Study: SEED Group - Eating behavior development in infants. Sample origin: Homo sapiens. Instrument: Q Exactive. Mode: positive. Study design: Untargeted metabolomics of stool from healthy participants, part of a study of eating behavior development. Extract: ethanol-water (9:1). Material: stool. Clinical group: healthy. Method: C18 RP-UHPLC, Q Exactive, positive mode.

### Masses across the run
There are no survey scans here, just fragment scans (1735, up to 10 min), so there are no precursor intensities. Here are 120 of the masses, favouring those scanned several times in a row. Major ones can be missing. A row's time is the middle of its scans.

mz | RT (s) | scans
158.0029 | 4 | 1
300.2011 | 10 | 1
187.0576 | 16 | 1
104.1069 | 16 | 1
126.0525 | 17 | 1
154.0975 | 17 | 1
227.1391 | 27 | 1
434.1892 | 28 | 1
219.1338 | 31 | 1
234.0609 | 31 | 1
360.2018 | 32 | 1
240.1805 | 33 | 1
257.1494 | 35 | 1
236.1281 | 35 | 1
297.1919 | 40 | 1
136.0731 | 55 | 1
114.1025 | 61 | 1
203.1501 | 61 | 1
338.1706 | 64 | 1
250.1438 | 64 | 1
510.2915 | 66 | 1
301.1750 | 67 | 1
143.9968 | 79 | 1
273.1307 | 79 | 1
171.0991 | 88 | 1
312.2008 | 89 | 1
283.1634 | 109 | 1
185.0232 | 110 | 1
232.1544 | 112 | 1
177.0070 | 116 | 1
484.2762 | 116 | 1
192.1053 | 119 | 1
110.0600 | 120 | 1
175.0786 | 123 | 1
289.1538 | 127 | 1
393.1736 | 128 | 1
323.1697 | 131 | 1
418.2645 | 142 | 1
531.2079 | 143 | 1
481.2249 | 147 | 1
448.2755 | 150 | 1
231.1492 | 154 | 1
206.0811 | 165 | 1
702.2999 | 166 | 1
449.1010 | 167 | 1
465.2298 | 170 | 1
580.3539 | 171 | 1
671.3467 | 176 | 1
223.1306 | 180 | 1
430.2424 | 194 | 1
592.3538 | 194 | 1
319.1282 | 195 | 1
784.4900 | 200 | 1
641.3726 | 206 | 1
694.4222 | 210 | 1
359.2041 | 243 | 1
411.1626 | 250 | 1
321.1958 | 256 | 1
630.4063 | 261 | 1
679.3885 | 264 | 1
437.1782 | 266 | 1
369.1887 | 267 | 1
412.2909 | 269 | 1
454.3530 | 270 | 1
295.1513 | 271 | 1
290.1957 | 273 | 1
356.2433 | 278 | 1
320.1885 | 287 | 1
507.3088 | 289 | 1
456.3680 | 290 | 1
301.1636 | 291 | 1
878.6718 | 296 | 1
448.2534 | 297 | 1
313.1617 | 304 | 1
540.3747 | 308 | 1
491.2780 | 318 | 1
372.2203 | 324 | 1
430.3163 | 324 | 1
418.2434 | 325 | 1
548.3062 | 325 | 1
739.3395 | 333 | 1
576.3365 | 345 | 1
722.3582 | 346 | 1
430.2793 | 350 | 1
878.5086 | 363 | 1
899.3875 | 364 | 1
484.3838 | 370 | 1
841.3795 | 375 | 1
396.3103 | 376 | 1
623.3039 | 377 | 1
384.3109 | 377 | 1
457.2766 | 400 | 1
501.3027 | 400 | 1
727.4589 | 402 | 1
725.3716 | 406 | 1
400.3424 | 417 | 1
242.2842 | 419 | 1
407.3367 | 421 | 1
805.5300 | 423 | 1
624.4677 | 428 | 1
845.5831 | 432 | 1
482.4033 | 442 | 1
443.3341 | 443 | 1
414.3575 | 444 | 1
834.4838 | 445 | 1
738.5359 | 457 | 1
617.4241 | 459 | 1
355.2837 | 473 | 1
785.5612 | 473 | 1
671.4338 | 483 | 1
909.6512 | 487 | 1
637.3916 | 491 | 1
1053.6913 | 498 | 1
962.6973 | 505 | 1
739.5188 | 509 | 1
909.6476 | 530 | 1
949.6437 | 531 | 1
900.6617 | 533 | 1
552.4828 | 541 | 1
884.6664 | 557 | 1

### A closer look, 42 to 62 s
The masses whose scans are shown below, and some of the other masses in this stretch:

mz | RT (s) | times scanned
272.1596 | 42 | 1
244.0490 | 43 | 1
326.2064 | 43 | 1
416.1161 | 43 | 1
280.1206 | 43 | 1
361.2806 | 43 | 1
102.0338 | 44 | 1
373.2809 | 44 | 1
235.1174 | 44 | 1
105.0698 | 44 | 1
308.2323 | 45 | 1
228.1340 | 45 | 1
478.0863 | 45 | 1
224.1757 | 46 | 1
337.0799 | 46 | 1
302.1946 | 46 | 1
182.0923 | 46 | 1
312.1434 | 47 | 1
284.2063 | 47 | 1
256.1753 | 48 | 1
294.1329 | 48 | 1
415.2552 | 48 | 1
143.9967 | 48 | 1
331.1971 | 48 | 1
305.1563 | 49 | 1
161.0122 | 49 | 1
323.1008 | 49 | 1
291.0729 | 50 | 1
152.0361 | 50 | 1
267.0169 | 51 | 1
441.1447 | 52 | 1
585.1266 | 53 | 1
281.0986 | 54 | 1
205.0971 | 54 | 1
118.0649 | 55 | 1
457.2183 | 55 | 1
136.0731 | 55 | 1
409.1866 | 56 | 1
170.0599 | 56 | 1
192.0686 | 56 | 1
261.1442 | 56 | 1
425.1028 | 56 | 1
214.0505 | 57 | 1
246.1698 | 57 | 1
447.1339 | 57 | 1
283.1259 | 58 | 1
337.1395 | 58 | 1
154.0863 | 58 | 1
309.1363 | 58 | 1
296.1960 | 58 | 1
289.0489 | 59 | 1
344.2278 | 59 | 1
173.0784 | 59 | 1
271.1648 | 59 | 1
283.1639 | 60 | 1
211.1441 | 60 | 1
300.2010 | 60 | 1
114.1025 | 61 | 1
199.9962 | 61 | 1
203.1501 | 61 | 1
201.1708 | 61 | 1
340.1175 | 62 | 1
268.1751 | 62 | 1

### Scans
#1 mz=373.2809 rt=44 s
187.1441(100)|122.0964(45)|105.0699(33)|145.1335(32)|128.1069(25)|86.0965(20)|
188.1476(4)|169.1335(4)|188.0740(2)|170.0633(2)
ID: Ion formula C18H37N4O4+; adduct and structure open.
Fragment ions:
- 86.0965 = C5H12N+
- 105.0699 = C8H9+
- 122.0964 = C8H12N+
- 128.1069 = C7H14NO+
- 145.1335 = C7H17N2O+
- 187.1441 = C9H19N2O2+

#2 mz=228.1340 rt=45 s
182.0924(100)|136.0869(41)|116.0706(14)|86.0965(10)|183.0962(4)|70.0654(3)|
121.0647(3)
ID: Best ion formula, uncertain: C10H18N3O3+.
Fragment ions:
- 86.0965 = C5H12N+
- 116.0706 = C5H10NO2+
- 136.0869 = C7H10N3+ (C3H8O3 lost)
- 182.0924 = C8H12N3O2+ (C2H6O lost)

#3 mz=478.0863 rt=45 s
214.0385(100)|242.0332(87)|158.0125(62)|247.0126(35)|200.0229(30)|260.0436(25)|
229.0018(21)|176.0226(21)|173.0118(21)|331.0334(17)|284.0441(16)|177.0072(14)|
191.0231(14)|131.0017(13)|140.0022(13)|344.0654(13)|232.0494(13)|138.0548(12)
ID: Unknown.

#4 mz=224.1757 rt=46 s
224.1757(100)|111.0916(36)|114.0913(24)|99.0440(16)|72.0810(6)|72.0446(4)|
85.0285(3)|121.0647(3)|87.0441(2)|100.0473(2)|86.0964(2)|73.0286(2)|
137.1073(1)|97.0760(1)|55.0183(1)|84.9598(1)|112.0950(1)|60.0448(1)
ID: Ion formula C12H22N3O+; adduct and structure open.
Fragment ions:
- 72.0446 = C3H6NO+
- 72.0810 = C4H10N+
- 86.0964 = C5H12N+
- 111.0916 = C6H11N2+
- 114.0913 = C6H12NO+
- 121.0647 = C8H9O+
- 224.1757 = C12H22N3O+ precursor

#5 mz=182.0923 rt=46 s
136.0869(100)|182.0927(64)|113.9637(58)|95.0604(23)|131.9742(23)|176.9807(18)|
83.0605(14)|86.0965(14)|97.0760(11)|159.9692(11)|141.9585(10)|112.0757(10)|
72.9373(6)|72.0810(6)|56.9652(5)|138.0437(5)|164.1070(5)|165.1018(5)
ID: Best ion formula, uncertain: C8H12N3O2+.
Fragment ions:
- 72.0810 = C4H10N+
- 83.0605 = C4H7N2+ (C4H5NO2 lost)
- 86.0965 = C5H12N+ (C3N2O2 lost)
- 95.0604 = C5H7N2+ (C3H5NO2 lost)
- 97.0760 = C5H9N2+ (C3H3NO2 lost)
- 112.0757 = C6H10NO+ (C2H2N2O lost)
- 136.0869 = C7H10N3+ (CH2O2 lost)
- 182.0927 = C8H12N3O2+ precursor

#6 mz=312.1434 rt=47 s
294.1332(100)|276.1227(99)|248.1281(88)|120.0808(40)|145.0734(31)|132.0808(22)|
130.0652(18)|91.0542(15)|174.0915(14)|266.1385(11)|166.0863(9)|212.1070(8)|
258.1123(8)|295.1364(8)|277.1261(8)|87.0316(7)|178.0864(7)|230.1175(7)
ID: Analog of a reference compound (O=CC(NC(Cc1ccccc1)C(=O)O)C(O)C(O)C(O)CO); mass difference -15.9949, -O. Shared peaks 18, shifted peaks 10. That gives C15H21NO6 ([M+H]+). The scaffold is a hypothesis.
Fragment ions:
- 91.0542 = C7H7+
- 120.0808 = C8H10N+
- 130.0652 = C9H8N+
- 132.0808 = C9H10N+
- 166.0863 = C9H12NO2+
- 174.0915 = C11H12NO+
- 178.0864 = C10H12NO2+
- 212.1070 = C14H14NO+
- 230.1175 = C14H16NO2+
- 248.1281 = C14H18NO3+ (CH2O2 + H2O lost)
- 258.1123 = C15H16NO3+ (3 H2O lost)
- 266.1385 = C14H20NO4+ (CH2O2 lost)
- 276.1227 = C15H18NO4+ (2 H2O lost)
- 294.1332 = C15H20NO5+ (H2O lost)

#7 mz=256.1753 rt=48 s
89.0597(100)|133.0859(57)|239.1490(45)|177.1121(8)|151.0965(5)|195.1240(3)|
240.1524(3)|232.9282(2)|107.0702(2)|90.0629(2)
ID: Formula C10H22O6, ion [M+NH4]+. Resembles pentaethylene glycol (OCCOCCOCCOCCOCCO) but not peak for peak; possibly an isomer.
Fragment ions:
- 89.0597 = C4H9O2+
- 177.1121 = C8H17O4+

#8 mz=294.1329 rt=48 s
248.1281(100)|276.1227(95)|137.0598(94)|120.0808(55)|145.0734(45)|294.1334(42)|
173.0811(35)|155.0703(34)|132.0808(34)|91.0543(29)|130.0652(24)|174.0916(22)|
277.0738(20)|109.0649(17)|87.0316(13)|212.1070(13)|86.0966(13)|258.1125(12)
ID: Appears at about the same time as scan 6, and the two masses fit one molecule, C15H21NO6, as [M+H]+ there and [M+H-H2O]+ here. So this ion is probably C15H20NO5+.
Fragment ions:
- 86.0966 = C5H12N+
- 91.0543 = C7H7+
- 109.0649 = C7H9O+
- 120.0808 = C8H10N+
- 130.0652 = C9H8N+
- 132.0808 = C9H10N+
- 137.0598 = C8H9O2+
- 155.0703 = C8H11O3+
- 173.0811 = C8H13O4+
- 174.0916 = C11H12NO+
- 212.1070 = C14H14NO+
- 248.1281 = C14H18NO3+ (CH2O2 lost)
- 258.1125 = C15H16NO3+ (2 H2O lost)
- 276.1227 = C15H18NO4+ (H2O lost)
- 294.1334 = C15H20NO5+ precursor

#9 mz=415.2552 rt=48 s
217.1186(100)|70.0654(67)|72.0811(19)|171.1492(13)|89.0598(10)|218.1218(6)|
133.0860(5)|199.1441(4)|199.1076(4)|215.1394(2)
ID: C19H35N4O6+; most likely C19H34N4O6 as [M+H]+. No structure assigned.
Fragment ions:
- 70.0654 = C4H8N+
- 72.0811 = C4H10N+
- 89.0598 = C4H9O2+
- 171.1492 = C9H19N2O+
- 199.1441 = C10H19N2O2+
- 217.1186 = C9H17N2O4+
Chance of each structure for C19H34N4O6 [M+H]+:
- CC(C)C(N)C(=O)NC(C(=O)N1CCCC1C(=O)NC(C(=O)O)C(C)O)C(C)C (in silico) (0.20)
- not listed (0.80)

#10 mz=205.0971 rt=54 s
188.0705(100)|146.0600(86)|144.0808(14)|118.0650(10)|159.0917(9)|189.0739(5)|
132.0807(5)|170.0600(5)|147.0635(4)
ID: [M+H]+, C11H12N2O2, NC(Cc1c[nH]c2ccccc12)C(=O)O, Tryptophan [level 2] The isomer O=C(O)CNCc1c[nH]c2ccccc12 fits about as well.
Fragment ions:
- 118.0650 = C8H8N+ (C3H5NO2 lost)
- 132.0807 = C9H10N+ (C2H3NO2 lost)
- 144.0808 = C10H10N+ (CH3NO2 lost)
- 146.0600 = C9H8NO+ (C2H5NO lost)
- 159.0917 = C10H11N2+ (CH2O2 lost)
- 170.0600 = C11H8NO+ (H2O + NH3 lost)
- 188.0705 = C11H10NO2+ (NH3 lost)

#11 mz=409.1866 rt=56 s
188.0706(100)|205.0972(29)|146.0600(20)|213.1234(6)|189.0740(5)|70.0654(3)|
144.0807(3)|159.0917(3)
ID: Comes out with scan 10, and the two masses fit one molecule, C11H12N2O2, as [M+H]+ there and [2M+H]+ here. The ion is then C22H25N4O4+.
Fragment ions:
- 146.0600 = C9H8NO+
- 188.0706 = C11H10NO2+
- 205.0972 = C11H13N2O2+
- 213.1234 = C10H17N2O3+

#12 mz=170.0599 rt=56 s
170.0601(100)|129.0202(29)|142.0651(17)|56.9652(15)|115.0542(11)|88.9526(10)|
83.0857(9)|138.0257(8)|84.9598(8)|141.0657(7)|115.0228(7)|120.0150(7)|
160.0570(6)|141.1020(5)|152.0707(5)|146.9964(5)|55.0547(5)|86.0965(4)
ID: Best ion formula, uncertain: C11H8NO+. Possibly formed in the source.

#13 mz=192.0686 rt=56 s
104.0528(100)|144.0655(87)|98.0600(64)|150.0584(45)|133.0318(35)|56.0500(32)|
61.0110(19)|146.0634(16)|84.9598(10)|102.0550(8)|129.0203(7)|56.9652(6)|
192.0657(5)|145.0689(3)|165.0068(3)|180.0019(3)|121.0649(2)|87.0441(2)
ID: Putatively N-acetyl-dl-methionine (C7H13NO3S, [M+H]+): CSCCC(N=C(C)O)C(=O)O Alternative with the same formula: CCCC(=O)NC(CS)C(=O)O.
Fragment ions:
- 56.0500 = C3H6N+
- 61.0110 = C2H5S+
- 98.0600 = C5H8NO+ (C2H6O2S lost)
- 102.0550 = C4H8NO2+ (C3H6OS lost)
- 104.0528 = C4H10NS+ (C3H4O3 lost)
- 133.0318 = C5H9O2S+ (C2H5NO lost)
- 144.0655 = C6H10NO3+ (CH4S lost)
- 146.0634 = C6H12NOS+ (CH2O2 lost)
- 150.0584 = C5H12NO2S+ (C2H2O lost)

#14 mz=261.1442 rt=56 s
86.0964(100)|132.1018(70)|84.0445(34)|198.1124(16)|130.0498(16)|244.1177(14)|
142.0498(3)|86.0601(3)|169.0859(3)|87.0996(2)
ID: Neutral formula C11H20N2O5 ([M+H]+); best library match gamma-Glutamylleucine, SMILES CC(C)CC(NC(=O)CCC(N)C(=O)O)C(=O)O. A positional isomer or stereoisomer could give the same spectrum.
Fragment ions:
- 84.0445 = C4H6NO+
- 86.0601 = C4H8NO+
- 86.0964 = C5H12N+
- 130.0498 = C5H8NO3+
- 132.1018 = C6H14NO2+
- 142.0498 = C6H8NO3+
- 169.0859 = C9H13O3+ (C2H8N2O2 lost)
- 198.1124 = C10H16NO3+ (CH5NO2 lost)
- 244.1177 = C11H18NO5+ (NH3 lost)

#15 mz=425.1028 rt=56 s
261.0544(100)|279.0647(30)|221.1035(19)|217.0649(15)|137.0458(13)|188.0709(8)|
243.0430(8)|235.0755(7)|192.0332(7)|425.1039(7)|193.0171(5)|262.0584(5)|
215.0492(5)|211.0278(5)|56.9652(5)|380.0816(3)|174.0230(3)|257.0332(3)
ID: Formula candidates: C19H17N6O4S+ 0.19. Small ions: 137.0458 C5H5N4O+.

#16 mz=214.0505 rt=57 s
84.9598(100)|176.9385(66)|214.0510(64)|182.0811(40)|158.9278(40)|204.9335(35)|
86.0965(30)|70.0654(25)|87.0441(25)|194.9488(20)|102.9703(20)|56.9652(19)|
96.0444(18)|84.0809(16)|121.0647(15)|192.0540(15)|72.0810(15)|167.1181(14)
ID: Elutes with scan 13, and the two masses fit one molecule, C7H13NO3S, as [M+H]+ there and [M+Na]+ here. Likely N-acetyl-dl-methionine, CSCCC(NC(C)=O)C(=O)O (C7H13NO3S, [M+Na]+). Another ion of the same compound would help confirm this.
Fragment ions:
- 70.0654 = C4H8N+
- 72.0810 = C4H10N+
- 84.0809 = C5H10N+
- 86.0965 = C5H12N+
- 87.0441 = C4H7O2+
- 96.0444 = C5H6NO+
- 214.0510 = C7H13NNaO3S+ precursor

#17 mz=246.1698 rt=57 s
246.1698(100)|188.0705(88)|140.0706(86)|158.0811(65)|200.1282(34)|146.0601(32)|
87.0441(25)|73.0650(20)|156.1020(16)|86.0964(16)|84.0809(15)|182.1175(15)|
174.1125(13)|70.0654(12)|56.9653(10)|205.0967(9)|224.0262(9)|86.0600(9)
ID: Best ion formula, uncertain: C12H24NO4+.

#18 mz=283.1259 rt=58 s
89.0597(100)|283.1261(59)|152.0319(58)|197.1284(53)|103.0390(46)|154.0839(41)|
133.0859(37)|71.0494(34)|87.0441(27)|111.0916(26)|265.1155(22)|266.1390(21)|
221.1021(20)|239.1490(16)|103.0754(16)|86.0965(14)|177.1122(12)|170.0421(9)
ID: Comes out with scan 14, and the two masses fit one molecule, C11H20N2O5, as [M+H]+ there and [M+Na]+ here. [M+Na]+ of C11H20N2O5; a weak lead is gamma-Glutamylleucine, CC(C)CC(NC(=O)CCC(N)C(=O)O)C(=O)O or something close to it. Another ion of the same compound would help confirm this.
Fragment ions:
- 71.0494 = C4H7O+
- 86.0965 = C5H12N+
- 87.0441 = C4H7O2+
- 89.0597 = C4H9O2+
- 103.0390 = C4H7O3+
- 103.0754 = C5H11O2+
- 111.0916 = C6H11N2+
- 152.0319 = C5H7NNaO3+
- 154.0839 = C6H13NNaO2+
- 170.0421 = C5H9NNaO4+
- 177.1122 = C8H17O4+
- 197.1284 = C10H17N2O2+ (CH3NaO3 lost)
- 265.1155 = C11H18N2NaO4+ (H2O lost)
- 283.1261 = C11H20N2NaO5+ precursor

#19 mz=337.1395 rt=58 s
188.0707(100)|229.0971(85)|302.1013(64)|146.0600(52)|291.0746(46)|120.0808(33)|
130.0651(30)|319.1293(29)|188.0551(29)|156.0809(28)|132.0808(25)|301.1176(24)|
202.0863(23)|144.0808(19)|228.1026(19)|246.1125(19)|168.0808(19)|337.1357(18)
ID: C16H21N2O6+; most likely C16H20N2O6 as [M+H]+. No structure assigned.
Fragment ions:
- 120.0808 = C8H10N+
- 130.0651 = C9H8N+
- 132.0808 = C9H10N+
- 144.0808 = C10H10N+
- 146.0600 = C9H8NO+
- 156.0809 = C11H10N+
- 168.0808 = C12H10N+
- 188.0551 = C7H10NO5+
- 188.0707 = C11H10NO2+
- 202.0863 = C12H12NO2+
- 228.1026 = C14H14NO2+
- 229.0971 = C13H13N2O2+
- 246.1125 = C14H16NO3+ (C2H5NO3 lost)
- 291.0746 = C14H13NO6+•
- 301.1176 = C16H17N2O4+ (2 H2O lost)
- 302.1013 = C16H16NO5+ (H2O + NH3 lost)
- 319.1293 = C16H19N2O5+ (H2O lost)
- 337.1357 = C16H21N2O6+ precursor

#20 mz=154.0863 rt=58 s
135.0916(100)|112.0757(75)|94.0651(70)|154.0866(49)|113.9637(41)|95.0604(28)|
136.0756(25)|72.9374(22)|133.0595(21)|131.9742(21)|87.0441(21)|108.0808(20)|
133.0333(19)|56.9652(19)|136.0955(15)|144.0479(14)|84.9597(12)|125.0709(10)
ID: Ion formula C8H12NO2+; adduct and structure open.

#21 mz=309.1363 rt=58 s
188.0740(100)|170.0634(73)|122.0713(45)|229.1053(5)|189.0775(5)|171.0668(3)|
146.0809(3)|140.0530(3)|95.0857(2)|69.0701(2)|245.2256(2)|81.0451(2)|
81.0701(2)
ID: Likely Cc1ncc(C[n+]2c(CCO)sc(CCO)c2C)c(N)n1 (C14H21N4O2S, [M]+).
Fragment ions:
- 122.0713 = C6H8N3+
- 170.0634 = C8H12NOS+
- 188.0740 = C8H14NO2S+
Chance of each structure for C14H21N4O2S [M]+:
- Cc1ncc(C[n+]2c(CCO)sc(CCO)c2C)c(N)n1 (0.70)
- not listed (0.30)

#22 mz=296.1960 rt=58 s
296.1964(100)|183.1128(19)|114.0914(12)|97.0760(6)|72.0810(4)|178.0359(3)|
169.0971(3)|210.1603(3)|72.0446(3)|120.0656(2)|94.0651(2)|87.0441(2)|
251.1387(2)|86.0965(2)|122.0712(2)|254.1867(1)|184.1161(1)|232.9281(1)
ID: C15H26N3O3+; most likely C15H25N3O3 as [M+H]+. No structure assigned. A better scan would help confirm this.
Fragment ions:
- 72.0446 = C3H6NO+
- 72.0810 = C4H10N+
- 86.0965 = C5H12N+
- 87.0441 = C4H7O2+
- 94.0651 = C6H8N+
- 97.0760 = C5H9N2+
- 114.0914 = C6H12NO+
- 120.0656 = C4H10NO3+
- 122.0712 = C6H8N3+
- 169.0971 = C8H13N2O2+
- 183.1128 = C9H15N2O2+
- 210.1603 = C11H20N3O+ (C4H6O2 lost)
- 251.1387 = C13H19N2O3+ (C2H7N lost)
- 254.1867 = C13H24N3O2+ (C2H2O lost)
- 296.1964 = C15H26N3O3+ precursor

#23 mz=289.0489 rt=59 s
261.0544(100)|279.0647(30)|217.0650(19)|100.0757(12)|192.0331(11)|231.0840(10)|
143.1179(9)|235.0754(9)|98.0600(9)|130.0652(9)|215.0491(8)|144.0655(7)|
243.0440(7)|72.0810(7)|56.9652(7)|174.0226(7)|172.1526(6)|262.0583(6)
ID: Formula candidates: C10H13N2O6S+ 0.46. Neutral losses: CO to 261.0544. Small ions: 144.0655 C6H10NO3+, 130.0652 C9H8N+, 100.0757 C5H10NO+, 98.0600 C5H8NO+, 72.0810 C4H10N+.

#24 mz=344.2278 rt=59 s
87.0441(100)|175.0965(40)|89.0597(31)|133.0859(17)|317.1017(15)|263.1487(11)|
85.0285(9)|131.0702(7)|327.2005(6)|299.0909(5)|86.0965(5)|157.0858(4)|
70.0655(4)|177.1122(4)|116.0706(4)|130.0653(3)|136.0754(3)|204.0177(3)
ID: Tentatively heptaethylene glycol, OCCOCCOCCOCCOCCOCCOCCO (C14H30O8, [M+NH4]+).
Fragment ions:
- 85.0285 = C4H5O2+
- 87.0441 = C4H7O2+
- 89.0597 = C4H9O2+
- 131.0702 = C6H11O3+
- 157.0858 = C8H13O3+
- 175.0965 = C8H15O4+
- 263.1487 = C12H23O6+
- 327.2005 = C14H31O8+ (NH3 lost)
Chance of each structure for C14H30O8 [M+NH4]+:
- heptaethylene glycol, OCCOCCOCCOCCOCCOCCOCCO (0.60)
- not listed (0.40)

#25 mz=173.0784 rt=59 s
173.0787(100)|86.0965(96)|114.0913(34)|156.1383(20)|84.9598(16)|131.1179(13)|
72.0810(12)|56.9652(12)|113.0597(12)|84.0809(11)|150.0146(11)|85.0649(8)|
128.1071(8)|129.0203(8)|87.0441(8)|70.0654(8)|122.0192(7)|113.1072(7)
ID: Small ions: 70.0654 C4H8N+.

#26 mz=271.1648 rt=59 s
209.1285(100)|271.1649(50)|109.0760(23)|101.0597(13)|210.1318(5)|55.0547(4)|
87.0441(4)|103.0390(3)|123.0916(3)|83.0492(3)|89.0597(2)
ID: C13H23N2O4+; most likely C13H22N2O4 as [M+H]+. No structure assigned. A better scan would help confirm this.
Fragment ions:
- 55.0547 = C4H7+
- 87.0441 = C4H7O2+
- 101.0597 = C5H9O2+
- 109.0760 = C6H9N2+
- 209.1285 = C11H17N2O2+ (C2H6O2 lost)
- 271.1649 = C13H23N2O4+ precursor

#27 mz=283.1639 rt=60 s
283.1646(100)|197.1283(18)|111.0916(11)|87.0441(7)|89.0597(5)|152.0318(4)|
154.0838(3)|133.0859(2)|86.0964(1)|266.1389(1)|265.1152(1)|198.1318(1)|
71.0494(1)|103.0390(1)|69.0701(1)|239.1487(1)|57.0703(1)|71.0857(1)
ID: Formula candidates: C14H23N2O4+ 0.55. Top candidate: [M+H]+ of C14H22N2O4. Under C14H23N2O4+: assigned ions: 266.1389 C14H20NO4+, 197.1283 C10H17N2O2+, 111.0916 C6H11N2+, 103.0390 C4H7O3+, 87.0441 C4H7O2+, 86.0964 C5H12N+, 71.0494 C4H7O+.

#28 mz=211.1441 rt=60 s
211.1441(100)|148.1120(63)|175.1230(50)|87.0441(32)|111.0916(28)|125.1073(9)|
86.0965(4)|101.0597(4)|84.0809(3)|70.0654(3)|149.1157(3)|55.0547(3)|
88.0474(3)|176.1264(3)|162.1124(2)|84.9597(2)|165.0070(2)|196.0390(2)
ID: Ion formula C11H19N2O2+; adduct and structure open.
Fragment ions:
- 55.0547 = C4H7+
- 70.0654 = C4H8N+
- 84.0809 = C5H10N+
- 86.0965 = C5H12N+
- 87.0441 = C4H7O2+
- 101.0597 = C5H9O2+
- 111.0916 = C6H11N2+
- 125.1073 = C7H13N2+ (C4H6O2 lost)
- 148.1120 = C10H14N+ (CH5NO2 lost)
- 175.1230 = C11H15N2+ (2 H2O lost)
- 211.1441 = C11H19N2O2+ precursor

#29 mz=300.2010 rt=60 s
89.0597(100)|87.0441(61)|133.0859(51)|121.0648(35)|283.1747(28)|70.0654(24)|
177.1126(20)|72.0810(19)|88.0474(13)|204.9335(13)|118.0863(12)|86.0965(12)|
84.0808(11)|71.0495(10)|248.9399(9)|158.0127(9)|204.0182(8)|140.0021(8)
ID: Ion formula C12H30NO7+; adduct and structure open.
Fragment ions:
- 71.0495 = C4H7O+
- 87.0441 = C4H7O2+
- 89.0597 = C4H9O2+
- 121.0648 = C8H9O+
- 283.1747 = C12H27O7+ (NH3 lost)

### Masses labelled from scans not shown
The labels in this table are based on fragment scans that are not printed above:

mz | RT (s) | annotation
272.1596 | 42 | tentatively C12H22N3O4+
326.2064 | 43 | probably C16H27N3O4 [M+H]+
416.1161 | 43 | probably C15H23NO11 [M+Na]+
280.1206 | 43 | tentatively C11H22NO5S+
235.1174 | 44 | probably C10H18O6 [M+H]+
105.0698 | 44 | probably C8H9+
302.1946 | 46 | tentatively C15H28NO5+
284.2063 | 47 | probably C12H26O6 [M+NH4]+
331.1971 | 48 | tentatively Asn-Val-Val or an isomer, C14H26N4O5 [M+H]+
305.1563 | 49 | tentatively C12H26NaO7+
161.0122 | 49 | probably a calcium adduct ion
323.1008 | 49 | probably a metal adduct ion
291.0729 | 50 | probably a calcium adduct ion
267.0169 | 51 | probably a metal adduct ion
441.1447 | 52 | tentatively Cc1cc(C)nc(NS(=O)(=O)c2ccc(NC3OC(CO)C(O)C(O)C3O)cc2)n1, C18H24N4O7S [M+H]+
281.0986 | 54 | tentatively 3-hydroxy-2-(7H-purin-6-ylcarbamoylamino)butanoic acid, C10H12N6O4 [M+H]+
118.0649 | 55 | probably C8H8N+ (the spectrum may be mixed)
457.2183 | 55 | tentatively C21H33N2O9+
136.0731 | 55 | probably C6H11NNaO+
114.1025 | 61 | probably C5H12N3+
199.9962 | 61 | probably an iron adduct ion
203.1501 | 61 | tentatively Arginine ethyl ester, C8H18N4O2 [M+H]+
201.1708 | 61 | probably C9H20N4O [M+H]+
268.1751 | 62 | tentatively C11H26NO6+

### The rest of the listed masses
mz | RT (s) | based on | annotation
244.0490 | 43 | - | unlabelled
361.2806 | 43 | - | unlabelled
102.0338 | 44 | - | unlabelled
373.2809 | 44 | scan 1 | C18H37N4O4+
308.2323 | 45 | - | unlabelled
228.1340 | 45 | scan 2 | tentatively C10H18N3O3+
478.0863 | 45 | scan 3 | unlabelled
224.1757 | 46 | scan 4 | C12H22N3O+
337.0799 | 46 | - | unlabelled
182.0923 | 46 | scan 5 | tentatively C8H12N3O2+
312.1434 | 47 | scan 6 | probably C15H21NO6 [M+H]+
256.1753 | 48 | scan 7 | tentatively pentaethylene glycol or an isomer, C10H22O6 [M+NH4]+, usually a lab contaminant
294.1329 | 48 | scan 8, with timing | probably [M+H-H2O]+ of the molecule that gives 312.1434 (C15H21NO6)
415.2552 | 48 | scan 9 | probably C19H34N4O6 [M+H]+
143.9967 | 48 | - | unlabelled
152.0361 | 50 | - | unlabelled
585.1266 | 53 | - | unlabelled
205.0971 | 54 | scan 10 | putatively Tryptophan or an isomer, C11H12N2O2 [M+H]+
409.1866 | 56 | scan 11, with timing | probably [2M+H]+ of the molecule that gives 205.0971 (putatively Tryptophan or an isomer)
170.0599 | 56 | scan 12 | tentatively C11H8NO+
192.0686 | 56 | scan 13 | putatively N-acetyl-dl-methionine or an isomer, C7H13NO3S [M+H]+
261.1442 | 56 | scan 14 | putatively gamma-Glutamylleucine or an isomer, C11H20N2O5 [M+H]+
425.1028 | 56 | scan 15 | unlabelled
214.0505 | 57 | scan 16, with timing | probably [M+Na]+ of the molecule that gives 192.0686 (putatively N-acetyl-dl-methionine or an isomer)
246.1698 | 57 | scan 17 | tentatively C12H24NO4+
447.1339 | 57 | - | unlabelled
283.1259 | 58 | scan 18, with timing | probably [M+Na]+ of the molecule that gives 261.1442 (putatively gamma-Glutamylleucine or an isomer)
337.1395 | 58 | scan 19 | probably C16H20N2O6 [M+H]+
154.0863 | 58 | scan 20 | probably C8H12NO2+
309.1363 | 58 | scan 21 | likely Cc1ncc(C[n+]2c(CCO)sc(CCO)c2C)c(N)n1, C14H21N4O2S [M]+
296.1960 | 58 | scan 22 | probably C15H25N3O3 [M+H]+
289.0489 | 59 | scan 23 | unlabelled
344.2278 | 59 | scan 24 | tentatively heptaethylene glycol, C14H30O8 [M+NH4]+, usually a lab contaminant
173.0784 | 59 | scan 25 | unlabelled
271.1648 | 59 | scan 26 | probably C13H22N2O4 [M+H]+
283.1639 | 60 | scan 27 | unlabelled
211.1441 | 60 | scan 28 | C11H19N2O2+
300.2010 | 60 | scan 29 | C12H30NO7+
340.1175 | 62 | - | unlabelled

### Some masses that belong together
- At 47 s, 2 masses probably come from one molecule, C15H21NO6: 312.1434 [M+H]+ and 294.1329 [M+H-H2O]+.
- At 54 s, 2 masses probably come from one molecule, putatively Tryptophan or an isomer (C11H12N2O2): 205.0971 [M+H]+ and 409.1866 [2M+H]+.
- At 56 s, 2 masses probably come from one molecule, putatively N-acetyl-dl-methionine or an isomer (C7H13NO3S): 192.0686 [M+H]+ and 214.0505 [M+Na]+.
- At 56 s, 2 masses probably come from one molecule, putatively gamma-Glutamylleucine or an isomer (C11H20N2O5): 261.1442 [M+H]+ and 283.1259 [M+Na]+.